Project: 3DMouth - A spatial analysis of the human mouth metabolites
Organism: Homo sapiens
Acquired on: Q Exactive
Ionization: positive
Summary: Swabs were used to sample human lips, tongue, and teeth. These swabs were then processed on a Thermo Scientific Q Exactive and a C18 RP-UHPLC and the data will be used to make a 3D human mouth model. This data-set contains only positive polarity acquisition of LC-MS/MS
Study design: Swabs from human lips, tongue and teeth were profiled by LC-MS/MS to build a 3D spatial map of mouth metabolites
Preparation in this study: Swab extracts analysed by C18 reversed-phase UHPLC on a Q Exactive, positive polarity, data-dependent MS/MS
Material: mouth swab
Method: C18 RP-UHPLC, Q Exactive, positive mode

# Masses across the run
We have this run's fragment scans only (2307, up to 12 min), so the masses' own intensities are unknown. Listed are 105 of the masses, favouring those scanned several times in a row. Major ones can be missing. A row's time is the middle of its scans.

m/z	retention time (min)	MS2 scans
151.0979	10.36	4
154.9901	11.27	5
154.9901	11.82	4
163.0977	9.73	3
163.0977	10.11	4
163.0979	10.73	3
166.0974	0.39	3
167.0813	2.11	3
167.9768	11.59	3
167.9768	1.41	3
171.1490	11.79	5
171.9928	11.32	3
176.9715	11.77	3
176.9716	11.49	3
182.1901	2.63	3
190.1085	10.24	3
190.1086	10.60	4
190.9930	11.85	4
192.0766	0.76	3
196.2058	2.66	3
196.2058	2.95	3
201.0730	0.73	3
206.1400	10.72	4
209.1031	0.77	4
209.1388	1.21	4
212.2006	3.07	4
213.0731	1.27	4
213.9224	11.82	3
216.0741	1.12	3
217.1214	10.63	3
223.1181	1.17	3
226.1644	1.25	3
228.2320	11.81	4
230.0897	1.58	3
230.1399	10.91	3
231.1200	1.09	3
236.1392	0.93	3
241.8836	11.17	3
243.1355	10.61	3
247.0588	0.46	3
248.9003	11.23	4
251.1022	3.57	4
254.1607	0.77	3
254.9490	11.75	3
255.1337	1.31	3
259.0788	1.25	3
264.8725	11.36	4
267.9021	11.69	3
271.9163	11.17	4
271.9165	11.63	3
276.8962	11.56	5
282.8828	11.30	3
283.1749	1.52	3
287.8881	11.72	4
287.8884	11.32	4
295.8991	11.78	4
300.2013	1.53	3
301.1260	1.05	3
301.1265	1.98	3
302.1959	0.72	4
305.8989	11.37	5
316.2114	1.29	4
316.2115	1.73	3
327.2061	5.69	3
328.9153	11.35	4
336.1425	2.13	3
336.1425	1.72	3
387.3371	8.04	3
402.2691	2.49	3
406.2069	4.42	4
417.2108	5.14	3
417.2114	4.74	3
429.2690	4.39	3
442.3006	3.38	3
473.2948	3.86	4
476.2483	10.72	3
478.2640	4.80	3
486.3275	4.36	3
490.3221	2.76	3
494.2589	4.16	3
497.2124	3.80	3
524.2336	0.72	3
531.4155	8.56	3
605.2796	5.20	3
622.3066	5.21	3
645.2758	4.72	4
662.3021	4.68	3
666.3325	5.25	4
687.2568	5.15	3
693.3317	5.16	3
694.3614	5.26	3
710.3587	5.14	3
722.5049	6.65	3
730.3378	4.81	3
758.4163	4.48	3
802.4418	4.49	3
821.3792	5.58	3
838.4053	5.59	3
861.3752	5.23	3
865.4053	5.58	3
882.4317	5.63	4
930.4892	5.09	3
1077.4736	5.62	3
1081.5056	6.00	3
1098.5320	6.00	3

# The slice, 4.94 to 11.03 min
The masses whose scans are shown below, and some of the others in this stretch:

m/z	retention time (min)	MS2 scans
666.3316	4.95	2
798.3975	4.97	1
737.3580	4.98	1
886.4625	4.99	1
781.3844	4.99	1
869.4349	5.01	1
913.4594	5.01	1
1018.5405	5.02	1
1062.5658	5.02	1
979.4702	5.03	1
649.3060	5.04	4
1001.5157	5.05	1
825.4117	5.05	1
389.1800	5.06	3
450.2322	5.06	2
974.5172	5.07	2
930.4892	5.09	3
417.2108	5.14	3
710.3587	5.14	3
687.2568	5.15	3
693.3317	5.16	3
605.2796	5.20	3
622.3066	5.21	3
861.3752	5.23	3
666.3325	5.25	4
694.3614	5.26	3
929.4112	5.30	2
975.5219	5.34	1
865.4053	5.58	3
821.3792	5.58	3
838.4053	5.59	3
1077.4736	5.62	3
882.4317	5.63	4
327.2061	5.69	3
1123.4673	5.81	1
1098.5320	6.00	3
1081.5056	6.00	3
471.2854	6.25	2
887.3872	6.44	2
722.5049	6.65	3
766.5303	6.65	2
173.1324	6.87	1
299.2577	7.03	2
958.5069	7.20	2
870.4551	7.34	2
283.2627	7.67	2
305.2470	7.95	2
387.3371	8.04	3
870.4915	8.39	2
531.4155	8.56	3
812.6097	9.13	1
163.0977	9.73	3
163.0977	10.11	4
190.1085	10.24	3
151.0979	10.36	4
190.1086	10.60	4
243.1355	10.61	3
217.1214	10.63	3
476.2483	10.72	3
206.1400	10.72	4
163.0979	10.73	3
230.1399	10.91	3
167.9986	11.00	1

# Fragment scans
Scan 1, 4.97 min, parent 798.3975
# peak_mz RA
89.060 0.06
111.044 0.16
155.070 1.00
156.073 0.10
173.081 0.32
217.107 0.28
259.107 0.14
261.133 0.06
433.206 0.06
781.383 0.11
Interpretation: By mass alone: 89.060 C4H9O2+. No confident formula. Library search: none.

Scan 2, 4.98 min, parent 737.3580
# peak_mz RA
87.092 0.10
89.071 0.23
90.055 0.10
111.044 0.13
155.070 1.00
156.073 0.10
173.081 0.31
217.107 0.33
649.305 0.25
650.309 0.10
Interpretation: Ion formula probably C34H57O17+. Another ion of the same compound would help confirm this. Confidence 0.79.
Annotated peaks:
m/z 111.044 C6H7O2+
m/z 173.081 C8H13O4+
m/z 217.107 C10H17O5+
m/z 649.305 C30H49O15+ (C4H8O2 lost)

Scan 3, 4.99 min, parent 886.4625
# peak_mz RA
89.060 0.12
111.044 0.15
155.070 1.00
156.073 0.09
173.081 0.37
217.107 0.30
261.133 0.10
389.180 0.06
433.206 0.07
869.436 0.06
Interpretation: Ion formula probably C40H72NO20+. Confidence 0.84.
Annotated peaks:
m/z 89.060 C4H9O2+
m/z 111.044 C6H7O2+
m/z 173.081 C8H13O4+
m/z 217.107 C10H17O5+
m/z 261.133 C12H21O6+
m/z 389.180 C18H29O9+
m/z 433.206 C20H33O10+
m/z 869.436 C40H69O20+ (NH3 lost)

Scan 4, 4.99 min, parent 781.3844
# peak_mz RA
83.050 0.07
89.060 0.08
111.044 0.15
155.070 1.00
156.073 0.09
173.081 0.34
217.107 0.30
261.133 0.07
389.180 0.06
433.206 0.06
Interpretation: By mass alone: 89.060 C4H9O2+, 83.050 C5H7O+. No confident formula. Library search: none.

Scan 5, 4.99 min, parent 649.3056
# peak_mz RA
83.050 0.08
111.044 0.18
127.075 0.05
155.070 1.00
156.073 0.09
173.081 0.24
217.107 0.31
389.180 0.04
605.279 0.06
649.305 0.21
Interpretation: Ion formula probably C30H49O15+. Confidence 0.66.
Candidates for C30H48O15 [M+H]+, with the chance of each:
0.22 O=C1CCCCC(=O)OCCOCCOC(=O)CCCCC(=O)OCCOCCOC(=O)CCCCC(=O)OCCOCCO1 (in silico)
0.78 other
Annotated peaks:
m/z 83.050 C5H7O+
m/z 111.044 C6H7O2+
m/z 127.075 C7H11O2+
m/z 173.081 C8H13O4+
m/z 217.107 C10H17O5+
m/z 605.279 C28H45O14+ (C2H4O lost)
m/z 649.305 C30H49O15+ precursor

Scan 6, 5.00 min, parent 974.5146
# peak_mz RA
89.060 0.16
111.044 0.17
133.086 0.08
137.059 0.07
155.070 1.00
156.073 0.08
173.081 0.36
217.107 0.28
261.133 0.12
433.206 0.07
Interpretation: Ion formula probably C44H80NO22+. Confidence 0.85.
Annotated peaks:
m/z 89.060 C4H9O2+
m/z 111.044 C6H7O2+
m/z 137.059 C8H9O2+
m/z 173.081 C8H13O4+
m/z 217.107 C10H17O5+
m/z 261.133 C12H21O6+
m/z 433.206 C20H33O10+

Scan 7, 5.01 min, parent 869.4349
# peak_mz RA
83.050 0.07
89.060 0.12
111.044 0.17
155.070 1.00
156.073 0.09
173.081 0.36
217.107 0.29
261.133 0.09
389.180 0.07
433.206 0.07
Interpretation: Ion formula probably C40H69O20+. Another ion of the same compound would help confirm this. Confidence 0.80.
Annotated peaks:
m/z 83.050 C5H7O+
m/z 89.060 C4H9O2+
m/z 111.044 C6H7O2+
m/z 173.081 C8H13O4+
m/z 217.107 C10H17O5+
m/z 261.133 C12H21O6+
m/z 389.180 C18H29O9+
m/z 433.206 C20H33O10+

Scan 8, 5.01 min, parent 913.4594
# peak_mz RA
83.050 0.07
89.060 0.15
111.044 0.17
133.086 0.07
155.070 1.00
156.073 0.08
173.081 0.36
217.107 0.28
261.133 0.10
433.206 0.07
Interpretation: By mass alone: 89.060 C4H9O2+, 83.050 C5H7O+. Often a marker: 89.060 (polyethylene glycol unit); isomers are possible. No confident formula. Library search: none.

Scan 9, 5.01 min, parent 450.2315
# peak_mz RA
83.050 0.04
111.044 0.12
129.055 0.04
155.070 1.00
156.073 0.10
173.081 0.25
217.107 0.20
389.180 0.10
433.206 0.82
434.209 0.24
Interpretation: [M+NH4]+ of C20H32O10, probably 1,4,7,14,17,20-hexaoxacyclohexacosane-8,13,21,26-tetrone, O=C1CCCCC(=O)OCCOCCOC(=O)CCCCC(=O)OCCOCCO1. Confidence 0.74. Likely class: Carboxylic acids and derivatives.
Candidates for C20H32O10 [M+NH4]+, with the chance of each:
0.74 1,4,7,14,17,20-hexaoxacyclohexacosane-8,13,21,26-tetrone, O=C1CCCCC(=O)OCCOCCOC(=O)CCCCC(=O)OCCOCCO1
0.26 other
Annotated peaks:
m/z 83.050 C5H7O+
m/z 111.044 C6H7O2+
m/z 173.081 C8H13O4+
m/z 217.107 C10H17O5+
m/z 389.180 C18H29O9+ (C2H7NO lost)
m/z 433.206 C20H33O10+ (NH3 lost)

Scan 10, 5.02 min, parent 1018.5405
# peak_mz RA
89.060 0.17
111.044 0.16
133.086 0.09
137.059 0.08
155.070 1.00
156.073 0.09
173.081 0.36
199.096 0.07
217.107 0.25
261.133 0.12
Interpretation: Ion formula probably C46H84NO23+. Confidence 0.58.
Annotated peaks:
m/z 89.060 C4H9O2+
m/z 111.044 C6H7O2+
m/z 137.059 C8H9O2+
m/z 173.081 C8H13O4+
m/z 199.096 C10H15O4+
m/z 217.107 C10H17O5+
m/z 261.133 C12H21O6+

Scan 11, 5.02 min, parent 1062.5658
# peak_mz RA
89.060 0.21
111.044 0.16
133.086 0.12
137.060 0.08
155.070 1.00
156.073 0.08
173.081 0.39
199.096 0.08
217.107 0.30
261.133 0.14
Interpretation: By mass alone: 89.060 C4H9O2+. Often a marker: 89.060 (polyethylene glycol unit); isomers are possible. No confident formula. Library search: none.

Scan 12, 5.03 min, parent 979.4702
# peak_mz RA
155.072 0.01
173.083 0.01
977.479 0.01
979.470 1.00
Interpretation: Ion formula probably C44H76NaO22+. Another ion of the same compound would help confirm this.

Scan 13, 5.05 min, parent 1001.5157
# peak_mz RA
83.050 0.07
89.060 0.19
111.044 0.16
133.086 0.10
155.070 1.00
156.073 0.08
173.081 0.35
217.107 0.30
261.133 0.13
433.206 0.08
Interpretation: By mass alone: 89.060 C4H9O2+, 83.050 C5H7O+. Often a marker: 89.060 (polyethylene glycol unit); isomers are possible. No confident formula. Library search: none.

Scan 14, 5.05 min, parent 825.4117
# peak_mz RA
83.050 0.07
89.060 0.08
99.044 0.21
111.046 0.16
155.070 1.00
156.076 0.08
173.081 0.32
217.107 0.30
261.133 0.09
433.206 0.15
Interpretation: By mass alone: 99.044 C5H7O2+, 89.060 C4H9O2+. No confident formula. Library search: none.

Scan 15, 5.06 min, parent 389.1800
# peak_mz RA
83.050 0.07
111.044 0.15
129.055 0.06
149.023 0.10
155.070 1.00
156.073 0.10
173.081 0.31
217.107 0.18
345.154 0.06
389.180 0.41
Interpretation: [M+H]+ of C18H28O9; best candidate, uncertain: 1,4,7,14,17-pentaoxacyclotricosane-8,13,18,23-tetrone, O=C1CCCCC(=O)OCCOC(=O)CCCCC(=O)OCCOCCO1. Confidence 0.65.
Candidates for C18H28O9 [M+H]+, with the chance of each:
0.65 1,4,7,14,17-pentaoxacyclotricosane-8,13,18,23-tetrone, O=C1CCCCC(=O)OCCOC(=O)CCCCC(=O)OCCOCCO1
0.35 other
Annotated peaks:
m/z 83.050 C5H7O+
m/z 111.044 C6H7O2+
m/z 129.055 C6H9O3+
m/z 149.023 C8H5O3+
m/z 173.081 C8H13O4+
m/z 217.107 C10H17O5+
m/z 345.154 C16H25O8+ (C2H4O lost)
m/z 389.180 C18H29O9+ precursor

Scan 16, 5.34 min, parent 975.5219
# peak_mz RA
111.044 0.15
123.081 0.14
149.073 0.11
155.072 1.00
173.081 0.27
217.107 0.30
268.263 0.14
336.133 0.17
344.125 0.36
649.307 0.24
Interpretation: Ion formula probably C44H80NO22+. What was isolated is the M+1 isotope of that ion. Confidence 0.78.

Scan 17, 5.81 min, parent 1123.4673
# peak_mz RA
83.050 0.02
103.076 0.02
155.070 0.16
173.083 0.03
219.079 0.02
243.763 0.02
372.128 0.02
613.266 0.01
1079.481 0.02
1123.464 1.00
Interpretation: Neutral losses: CO2 to 1079.481. By mass alone: 103.076 C5H11O2+, 83.050 C5H7O+. No confident formula. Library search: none.

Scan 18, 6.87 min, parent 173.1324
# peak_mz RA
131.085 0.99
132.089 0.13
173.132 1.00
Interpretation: Ion formula probably C13H17+. Confidence 0.85.
Annotated peaks:
m/z 131.085 C10H11+ (C3H6 lost)
m/z 173.132 C13H17+ precursor

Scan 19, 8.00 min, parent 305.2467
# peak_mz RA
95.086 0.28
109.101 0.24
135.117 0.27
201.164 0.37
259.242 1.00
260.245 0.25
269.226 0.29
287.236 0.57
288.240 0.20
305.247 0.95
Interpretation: C20H32O2, [M+H]+: copalic acid or an isomer (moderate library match). C=C1CCC2C(C)(C)CCCC2(C)C1CCC(C)=CC(=O)O. Belongs to Lipids and lipid-like molecules > Prenol lipids.
Annotated peaks:
m/z 95.086 C7H11+
m/z 109.101 C8H13+
m/z 135.117 C10H15+
m/z 201.164 C15H21+
m/z 259.242 C19H31+ (CH2O2 lost)
m/z 269.226 C20H29+ (2 H2O lost)
m/z 287.236 C20H31O+ (H2O lost)
m/z 305.247 C20H33O2+ precursor

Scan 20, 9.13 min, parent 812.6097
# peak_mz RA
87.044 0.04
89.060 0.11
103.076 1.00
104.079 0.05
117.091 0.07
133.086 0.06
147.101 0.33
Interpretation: By mass alone: 103.076 C5H11O2+, 89.060 C4H9O2+. No confident formula. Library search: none.

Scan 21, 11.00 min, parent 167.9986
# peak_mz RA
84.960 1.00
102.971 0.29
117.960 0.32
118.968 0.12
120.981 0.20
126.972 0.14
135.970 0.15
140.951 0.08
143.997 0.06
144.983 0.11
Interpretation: Likely inorganic or metal-containing ion. Confidence 0.80.

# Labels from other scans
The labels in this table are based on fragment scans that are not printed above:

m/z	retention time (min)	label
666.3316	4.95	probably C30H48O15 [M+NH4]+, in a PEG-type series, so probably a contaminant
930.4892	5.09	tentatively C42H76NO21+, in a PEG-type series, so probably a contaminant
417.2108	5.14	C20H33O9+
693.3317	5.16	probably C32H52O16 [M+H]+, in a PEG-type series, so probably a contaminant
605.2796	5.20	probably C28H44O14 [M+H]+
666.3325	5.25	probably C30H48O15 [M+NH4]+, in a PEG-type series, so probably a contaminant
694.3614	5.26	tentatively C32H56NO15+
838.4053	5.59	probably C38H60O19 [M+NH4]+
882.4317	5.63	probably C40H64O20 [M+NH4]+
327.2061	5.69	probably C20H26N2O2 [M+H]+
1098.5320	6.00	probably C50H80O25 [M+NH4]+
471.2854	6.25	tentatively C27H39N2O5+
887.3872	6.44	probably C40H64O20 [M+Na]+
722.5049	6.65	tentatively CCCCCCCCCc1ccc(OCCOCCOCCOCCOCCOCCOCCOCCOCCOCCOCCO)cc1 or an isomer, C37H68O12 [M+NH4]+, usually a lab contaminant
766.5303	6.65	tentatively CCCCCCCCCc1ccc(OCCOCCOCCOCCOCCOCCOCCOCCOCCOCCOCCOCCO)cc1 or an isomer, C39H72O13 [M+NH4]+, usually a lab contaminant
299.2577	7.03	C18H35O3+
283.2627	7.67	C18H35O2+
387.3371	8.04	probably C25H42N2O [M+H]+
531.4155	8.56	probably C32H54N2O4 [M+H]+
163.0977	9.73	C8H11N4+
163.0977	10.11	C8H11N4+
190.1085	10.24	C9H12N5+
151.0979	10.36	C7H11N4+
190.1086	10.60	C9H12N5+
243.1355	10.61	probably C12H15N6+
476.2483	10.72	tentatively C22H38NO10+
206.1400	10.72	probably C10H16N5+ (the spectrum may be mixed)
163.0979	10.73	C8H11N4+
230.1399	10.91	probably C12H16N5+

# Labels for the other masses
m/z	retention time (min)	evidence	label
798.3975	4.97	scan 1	no label
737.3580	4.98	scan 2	tentatively C34H57O17+, in a PEG-type series, so probably a contaminant
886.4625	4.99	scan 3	tentatively C40H72NO20+, in a PEG-type series, so probably a contaminant
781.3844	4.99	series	probably an ethoxylated polymer, one of a series with steps of C2H4O
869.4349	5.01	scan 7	tentatively C40H69O20+, in a PEG-type series, so probably a contaminant
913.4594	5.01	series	probably an ethoxylated polymer, one of a series with steps of C2H4O
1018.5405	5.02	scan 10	tentatively C46H84NO23+, in a PEG-type series, so probably a contaminant
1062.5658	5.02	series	probably an ethoxylated polymer, one of a series with steps of C2H4O
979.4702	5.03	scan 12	tentatively C44H76NaO22+
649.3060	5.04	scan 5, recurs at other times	tentatively C30H49O15+ (perhaps background, or a peak's tail)
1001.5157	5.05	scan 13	no label
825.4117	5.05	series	probably an ethoxylated polymer, one of a series with steps of C2H4O
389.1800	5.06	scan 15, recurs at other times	tentatively 1,4,7,14,17-pentaoxacyclotricosane-8,13,18,23-tetrone, C18H28O9 [M+H]+, usually a lab contaminant (perhaps background, or a peak's tail)
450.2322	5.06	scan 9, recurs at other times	likely 1,4,7,14,17,20-hexaoxacyclohexacosane-8,13,21,26-tetrone, C20H32O10 [M+NH4]+, usually a lab contaminant (perhaps background, or a peak's tail)
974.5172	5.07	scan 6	tentatively C44H80NO22+, in a PEG-type series, so probably a contaminant
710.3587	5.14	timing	probably [M+NH4]+ of the molecule that gives 693.3317 (C32H52O16), in a PEG-type series, so probably a contaminant
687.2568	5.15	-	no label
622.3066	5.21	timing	probably [M+NH4]+ of the molecule that gives 605.2796 (C28H44O14)
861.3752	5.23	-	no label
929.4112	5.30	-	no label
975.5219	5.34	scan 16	perhaps an isotope peak of C44H80NO22+
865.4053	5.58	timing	probably [M+H]+ of the molecule that gives 882.4317 (C40H64O20)
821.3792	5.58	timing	probably [M+H]+ of the molecule that gives 838.4053 (C38H60O19)
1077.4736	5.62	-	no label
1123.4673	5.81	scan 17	no label
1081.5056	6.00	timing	probably [M+H]+ of the molecule that gives 1098.5320 (C50H80O25)
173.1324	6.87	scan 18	tentatively C13H17+
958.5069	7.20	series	probably an ethoxylated polymer, one of a series with steps of C2H4O
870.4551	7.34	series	probably an ethoxylated polymer, one of a series with steps of C2H4O
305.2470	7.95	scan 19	tentatively copalic acid or an isomer, C20H32O2 [M+H]+
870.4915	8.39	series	probably an ethoxylated polymer, one of a series with steps of C2H4O
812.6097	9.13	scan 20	no label
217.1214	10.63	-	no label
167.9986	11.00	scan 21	probably an inorganic or metal-containing ion

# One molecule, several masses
- At 5.16 min, 2 masses probably come from one molecule, C32H52O16, in a PEG-type series, so probably a contaminant: 693.3317 [M+H]+ and 710.3587 [M+NH4]+.
- At 5.20 min, 2 masses probably come from one molecule, C28H44O14: 605.2796 [M+H]+ and 622.3066 [M+NH4]+.
- At 5.59 min, 2 masses probably come from one molecule, C38H60O19: 838.4053 [M+NH4]+ and 821.3792 [M+H]+.
- At 5.63 min, 2 masses probably come from one molecule, C40H64O20: 882.4317 [M+NH4]+ and 865.4053 [M+H]+.
- At 6.00 min, 2 masses probably come from one molecule, C50H80O25: 1098.5320 [M+NH4]+ and 1081.5056 [M+H]+.